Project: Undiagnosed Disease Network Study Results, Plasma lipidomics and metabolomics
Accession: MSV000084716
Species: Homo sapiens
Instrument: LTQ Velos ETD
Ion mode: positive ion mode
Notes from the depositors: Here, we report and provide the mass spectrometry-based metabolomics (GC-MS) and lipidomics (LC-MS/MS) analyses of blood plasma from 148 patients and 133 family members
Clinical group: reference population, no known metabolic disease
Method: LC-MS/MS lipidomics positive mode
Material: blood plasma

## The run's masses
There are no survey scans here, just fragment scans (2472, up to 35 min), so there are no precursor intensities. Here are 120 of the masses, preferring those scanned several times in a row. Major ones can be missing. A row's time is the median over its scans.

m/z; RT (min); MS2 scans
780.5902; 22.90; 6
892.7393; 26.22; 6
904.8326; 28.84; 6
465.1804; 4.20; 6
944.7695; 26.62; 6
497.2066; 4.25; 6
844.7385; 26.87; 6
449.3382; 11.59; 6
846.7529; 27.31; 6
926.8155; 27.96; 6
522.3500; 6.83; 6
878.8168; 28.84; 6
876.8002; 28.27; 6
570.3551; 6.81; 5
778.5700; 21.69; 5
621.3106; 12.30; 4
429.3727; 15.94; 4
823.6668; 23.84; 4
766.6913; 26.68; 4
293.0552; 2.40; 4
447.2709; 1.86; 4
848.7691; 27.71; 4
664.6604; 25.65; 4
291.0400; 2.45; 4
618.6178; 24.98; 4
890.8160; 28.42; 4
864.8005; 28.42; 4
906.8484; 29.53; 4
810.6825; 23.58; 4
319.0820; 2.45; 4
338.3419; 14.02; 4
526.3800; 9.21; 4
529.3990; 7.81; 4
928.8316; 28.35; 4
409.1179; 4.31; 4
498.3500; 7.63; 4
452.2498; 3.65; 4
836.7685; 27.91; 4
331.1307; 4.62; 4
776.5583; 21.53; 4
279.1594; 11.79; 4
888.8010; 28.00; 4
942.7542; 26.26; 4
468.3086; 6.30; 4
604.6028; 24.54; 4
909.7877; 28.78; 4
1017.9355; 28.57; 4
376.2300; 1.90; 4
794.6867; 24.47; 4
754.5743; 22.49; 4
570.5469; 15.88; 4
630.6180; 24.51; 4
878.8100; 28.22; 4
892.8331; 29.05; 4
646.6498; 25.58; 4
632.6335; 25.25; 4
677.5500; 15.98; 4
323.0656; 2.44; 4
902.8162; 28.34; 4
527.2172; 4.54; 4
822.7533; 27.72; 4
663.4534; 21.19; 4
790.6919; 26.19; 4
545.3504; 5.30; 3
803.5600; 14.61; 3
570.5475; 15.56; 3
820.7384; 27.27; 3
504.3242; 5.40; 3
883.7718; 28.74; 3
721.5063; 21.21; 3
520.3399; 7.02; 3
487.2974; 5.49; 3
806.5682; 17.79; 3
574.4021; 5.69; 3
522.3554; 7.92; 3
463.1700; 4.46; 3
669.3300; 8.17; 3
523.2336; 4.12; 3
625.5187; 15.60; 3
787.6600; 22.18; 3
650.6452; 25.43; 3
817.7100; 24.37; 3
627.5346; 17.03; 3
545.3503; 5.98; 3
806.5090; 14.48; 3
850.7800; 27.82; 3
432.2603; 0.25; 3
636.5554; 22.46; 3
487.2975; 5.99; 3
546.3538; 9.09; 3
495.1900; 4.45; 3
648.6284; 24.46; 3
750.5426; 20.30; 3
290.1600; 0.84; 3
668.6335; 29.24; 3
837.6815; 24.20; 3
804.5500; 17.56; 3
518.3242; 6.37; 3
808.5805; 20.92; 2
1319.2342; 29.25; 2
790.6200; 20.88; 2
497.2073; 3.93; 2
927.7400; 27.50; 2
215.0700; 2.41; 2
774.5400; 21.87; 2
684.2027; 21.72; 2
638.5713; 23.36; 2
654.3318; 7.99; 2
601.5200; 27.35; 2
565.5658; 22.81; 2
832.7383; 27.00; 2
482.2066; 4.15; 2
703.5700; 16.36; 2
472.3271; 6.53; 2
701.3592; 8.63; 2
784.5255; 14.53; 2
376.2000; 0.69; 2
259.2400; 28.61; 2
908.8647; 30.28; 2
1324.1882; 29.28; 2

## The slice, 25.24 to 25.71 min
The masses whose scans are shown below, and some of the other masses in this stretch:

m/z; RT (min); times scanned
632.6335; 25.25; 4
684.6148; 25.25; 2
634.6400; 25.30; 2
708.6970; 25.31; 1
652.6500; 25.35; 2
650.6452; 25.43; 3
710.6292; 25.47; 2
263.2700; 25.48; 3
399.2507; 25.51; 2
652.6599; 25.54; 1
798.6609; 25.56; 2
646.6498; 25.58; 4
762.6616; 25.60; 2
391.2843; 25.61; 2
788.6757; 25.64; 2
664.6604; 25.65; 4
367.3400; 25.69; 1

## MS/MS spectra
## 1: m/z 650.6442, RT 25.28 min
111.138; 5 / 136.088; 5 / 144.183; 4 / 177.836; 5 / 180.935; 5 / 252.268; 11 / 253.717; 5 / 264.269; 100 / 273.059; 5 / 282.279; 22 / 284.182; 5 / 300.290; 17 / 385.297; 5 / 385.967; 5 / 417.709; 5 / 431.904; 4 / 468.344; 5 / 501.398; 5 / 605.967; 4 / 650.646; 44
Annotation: The fragments point to ceramide: Cer 18:1;O2/24:0, C42H83NO3, [M+H]+.
Annotated peaks: 252.268: C17H34N+; 264.269: C18H34N+; 282.279: C18H36NO+; 300.290: C18H38NO2+; 650.646: C42H84NO3+ (precursor)

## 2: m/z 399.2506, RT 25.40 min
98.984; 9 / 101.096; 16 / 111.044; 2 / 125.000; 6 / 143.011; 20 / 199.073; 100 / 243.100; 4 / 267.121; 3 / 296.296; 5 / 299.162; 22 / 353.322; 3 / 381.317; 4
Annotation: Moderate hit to Tri(butoxyethyl)phosphate, CCCCOCCOP(=O)(OCCOCCCC)OCCOCCCC; C18H39O7P as [M+H]+. The formula is firmer than the structure. (Organic acids and derivatives / Organic phosphoric acids and derivatives).
Annotated peaks: 98.984: H4O4P+; 101.096: C6H13O+; 125.000: C2H6O4P+; 143.011: C2H8O5P+; 199.073: C6H16O5P+; 243.100: C8H20O6P+; 299.162: C12H28O6P+

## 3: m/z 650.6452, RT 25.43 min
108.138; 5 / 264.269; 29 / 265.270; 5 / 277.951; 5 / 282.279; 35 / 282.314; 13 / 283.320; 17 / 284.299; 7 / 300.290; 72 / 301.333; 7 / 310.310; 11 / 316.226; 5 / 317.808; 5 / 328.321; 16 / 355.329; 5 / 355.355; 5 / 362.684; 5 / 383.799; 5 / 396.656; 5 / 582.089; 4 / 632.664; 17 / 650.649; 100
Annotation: Cer 18:1;O2/24:0, C42H83NO3, [M+H]+; ceramide by its class-specific fragments.
Annotated peaks: 264.269: C18H34N+; 282.279: C18H36NO+; 300.290: C18H38NO2+; 310.310: C20H40NO+; 328.321: C20H42NO2+; 650.649: C42H84NO3+ (precursor)

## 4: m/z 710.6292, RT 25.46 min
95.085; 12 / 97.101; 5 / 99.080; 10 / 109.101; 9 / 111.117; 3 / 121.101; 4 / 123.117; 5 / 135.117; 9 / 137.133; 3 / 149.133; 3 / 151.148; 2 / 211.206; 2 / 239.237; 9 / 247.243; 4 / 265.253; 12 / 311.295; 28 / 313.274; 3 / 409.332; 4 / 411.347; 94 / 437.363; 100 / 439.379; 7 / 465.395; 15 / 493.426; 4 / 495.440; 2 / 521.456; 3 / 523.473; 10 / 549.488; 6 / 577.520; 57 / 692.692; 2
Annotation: [M+NH4]+ of TG 40:1, C43H80O6 (rule-based lipid annotation). Only the total of carbons and double bonds is known.
Annotated peaks: 95.085: C7H11+; 97.101: C7H13+; 99.080: C6H11O+; 109.101: C8H13+; 121.101: C9H13+; 123.117: C9H15+; 135.117: C10H15+; 239.237: C16H31O+; 265.253: C18H33O+; 311.295: C20H39O2+; 409.332: C25H45O4+; 411.347: C25H47O4+; 437.363: C27H49O4+; 439.379: C27H51O4+; 465.395: C29H53O4+; 493.426: C31H57O4+; 523.473: C33H63O4+; 549.488: C35H65O4+; 577.520: C37H69O4+

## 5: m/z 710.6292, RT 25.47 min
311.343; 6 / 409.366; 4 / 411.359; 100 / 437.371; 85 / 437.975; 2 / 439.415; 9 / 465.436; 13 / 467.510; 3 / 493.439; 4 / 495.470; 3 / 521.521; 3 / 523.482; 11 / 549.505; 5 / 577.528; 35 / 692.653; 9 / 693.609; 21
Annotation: Ion formula C43H84NO6+; adduct and structure open. A better scan would help confirm this.

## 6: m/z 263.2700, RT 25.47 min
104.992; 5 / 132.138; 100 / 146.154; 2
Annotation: Tentative composition C14H35N2O2+.
Annotated peaks: 132.138: C7H18NO+

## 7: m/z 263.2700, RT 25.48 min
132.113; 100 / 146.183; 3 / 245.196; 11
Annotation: Tentative composition C14H35N2O2+. A better scan would help confirm this. Much of the strong signal is not assigned to this ion.

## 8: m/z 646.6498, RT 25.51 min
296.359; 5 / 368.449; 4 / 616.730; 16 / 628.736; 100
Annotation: Likely inorganic or metal-containing ion. A better scan would help confirm this.

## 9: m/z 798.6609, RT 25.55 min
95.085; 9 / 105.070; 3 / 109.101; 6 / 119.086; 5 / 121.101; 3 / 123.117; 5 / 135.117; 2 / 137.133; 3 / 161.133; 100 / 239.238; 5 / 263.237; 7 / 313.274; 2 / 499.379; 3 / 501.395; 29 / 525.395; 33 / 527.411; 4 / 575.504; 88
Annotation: Tentative composition C50H88NO6+.
Annotated peaks: 95.085: C7H11+; 109.101: C8H13+; 119.086: C9H11+; 123.117: C9H15+; 161.133: C12H17+; 239.238: C16H31O+; 263.237: C18H31O+; 501.395: C32H53O4+; 525.395: C34H53O4+; 575.504: C37H67O4+

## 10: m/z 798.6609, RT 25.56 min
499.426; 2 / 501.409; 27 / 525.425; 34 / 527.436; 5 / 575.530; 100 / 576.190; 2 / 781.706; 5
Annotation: Ion formula C50H88NO6+; adduct and structure open. Class: Glycerolipids. A better scan would help confirm this.
Annotated peaks: 575.530: C37H69NO3+•

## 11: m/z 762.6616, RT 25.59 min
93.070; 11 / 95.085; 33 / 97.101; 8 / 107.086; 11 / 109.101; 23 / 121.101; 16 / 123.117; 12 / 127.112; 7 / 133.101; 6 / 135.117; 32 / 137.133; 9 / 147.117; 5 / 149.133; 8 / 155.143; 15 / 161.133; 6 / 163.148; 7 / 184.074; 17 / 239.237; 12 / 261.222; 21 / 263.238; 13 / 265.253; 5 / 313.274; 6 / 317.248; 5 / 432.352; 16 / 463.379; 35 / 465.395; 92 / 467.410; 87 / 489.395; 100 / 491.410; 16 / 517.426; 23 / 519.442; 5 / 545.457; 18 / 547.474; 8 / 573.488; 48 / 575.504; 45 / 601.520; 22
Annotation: triacylglycerol; TG 44:3; C47H84O6; [M+NH4]+.
Annotated peaks: 93.070: C7H9+; 95.085: C7H11+; 97.101: C7H13+; 107.086: C8H11+; 109.101: C8H13+; 121.101: C9H13+; 123.117: C9H15+; 127.112: C8H15O+; 133.101: C10H13+; 135.117: C10H15+; 137.133: C10H17+; 147.117: C11H15+; 149.133: C11H17+; 155.143: C10H19O+; 161.133: C12H17+; 163.148: C12H19+; 239.237: C16H31O+; 261.222: C18H29O+; 263.238: C18H31O+; 265.253: C18H33O+; 313.274: C19H37O3+; 317.248: C21H33O2+; 463.379: C29H51O4+; 465.395: C29H53O4+; 467.410: C29H55O4+; 489.395: C31H53O4+; 491.410: C31H55O4+; 517.426: C33H57O4+; 519.442: C33H59O4+; 545.457: C35H61O4+; 547.474: C35H63O4+; 573.488: C37H65O4+; 575.504: C37H67O4+; 601.520: C39H69O4+

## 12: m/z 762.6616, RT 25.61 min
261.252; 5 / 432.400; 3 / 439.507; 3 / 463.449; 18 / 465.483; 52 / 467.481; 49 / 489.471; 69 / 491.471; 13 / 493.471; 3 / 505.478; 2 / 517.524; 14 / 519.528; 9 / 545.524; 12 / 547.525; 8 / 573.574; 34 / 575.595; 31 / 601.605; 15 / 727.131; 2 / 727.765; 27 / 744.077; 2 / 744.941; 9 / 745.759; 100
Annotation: Ion formula C47H88NO6+; adduct and structure open. A better scan would help confirm this.

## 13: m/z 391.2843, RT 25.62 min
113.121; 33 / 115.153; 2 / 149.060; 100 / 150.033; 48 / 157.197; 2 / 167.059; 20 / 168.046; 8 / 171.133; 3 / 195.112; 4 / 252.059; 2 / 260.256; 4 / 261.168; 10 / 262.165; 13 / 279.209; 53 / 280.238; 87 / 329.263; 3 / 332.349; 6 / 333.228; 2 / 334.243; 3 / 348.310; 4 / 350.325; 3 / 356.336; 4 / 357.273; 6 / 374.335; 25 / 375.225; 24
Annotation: Tentative composition C24H39O4+.

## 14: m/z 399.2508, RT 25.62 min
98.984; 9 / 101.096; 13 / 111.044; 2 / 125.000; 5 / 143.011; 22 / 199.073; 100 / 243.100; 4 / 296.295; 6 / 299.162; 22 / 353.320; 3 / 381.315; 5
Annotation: Level 3: C18H39O7P | [M+H]+ | Tri(butoxyethyl)phosphate or isomer | CCCCOCCOP(=O)(OCCOCCCC)OCCOCCCC. Class: Organic phosphoric acids and derivatives.
Annotated peaks: 98.984: H4O4P+; 101.096: C6H13O+; 125.000: C2H6O4P+; 143.011: C2H8O5P+; 199.073: C6H16O5P+; 243.100: C8H20O6P+; 299.162: C12H28O6P+

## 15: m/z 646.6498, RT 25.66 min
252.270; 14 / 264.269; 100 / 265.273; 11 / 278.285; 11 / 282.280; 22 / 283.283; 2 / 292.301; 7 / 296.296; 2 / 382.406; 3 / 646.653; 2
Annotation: ceramide; Cer 18:1;O2/25:0; C43H85NO3; [M+H-H2O]+.
Annotated peaks: 252.270: C17H34N+; 264.269: C18H34N+; 278.285: C19H36N+; 282.280: C18H36NO+; 292.301: C20H38N+; 646.653: C43H84NO2+ (precursor)

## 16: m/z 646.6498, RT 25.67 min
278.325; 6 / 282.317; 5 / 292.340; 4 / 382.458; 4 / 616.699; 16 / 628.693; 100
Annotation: Ion formula C43H84NO2+; adduct and structure open. A better scan would help confirm this. Much of the strong signal is not assigned to this ion.

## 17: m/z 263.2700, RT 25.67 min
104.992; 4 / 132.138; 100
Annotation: Tentative composition C14H35N2O2+.
Annotated peaks: 132.138: C7H18NO+

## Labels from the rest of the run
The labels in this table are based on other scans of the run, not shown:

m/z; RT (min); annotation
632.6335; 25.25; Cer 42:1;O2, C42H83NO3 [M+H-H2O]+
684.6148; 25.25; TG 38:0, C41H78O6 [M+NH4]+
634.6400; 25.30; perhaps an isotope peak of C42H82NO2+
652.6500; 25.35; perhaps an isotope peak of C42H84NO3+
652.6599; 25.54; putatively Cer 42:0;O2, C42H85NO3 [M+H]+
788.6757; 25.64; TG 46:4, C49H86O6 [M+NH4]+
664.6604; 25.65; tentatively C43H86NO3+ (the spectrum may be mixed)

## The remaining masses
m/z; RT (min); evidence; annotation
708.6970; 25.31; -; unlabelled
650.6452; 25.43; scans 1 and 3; Cer 18:1;O2/24:0, C42H83NO3 [M+H]+
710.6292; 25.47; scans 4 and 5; TG 40:1, C43H80O6 [M+NH4]+
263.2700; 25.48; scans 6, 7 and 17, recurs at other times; tentatively C14H35N2O2+ (perhaps background, or a peak's tail)
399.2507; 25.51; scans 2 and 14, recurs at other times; tentatively Tri(butoxyethyl)phosphate or an isomer, C18H39O7P [M+H]+, usually a lab contaminant (perhaps background, or a peak's tail)
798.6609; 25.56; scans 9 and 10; tentatively C50H88NO6+
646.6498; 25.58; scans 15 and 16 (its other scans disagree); Cer 18:1;O2/25:0, C43H85NO3 [M+H-H2O]+
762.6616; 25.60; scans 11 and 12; TG 44:3, C47H84O6 [M+NH4]+
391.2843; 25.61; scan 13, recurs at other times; tentatively C24H39O4+ (perhaps background, or a peak's tail)
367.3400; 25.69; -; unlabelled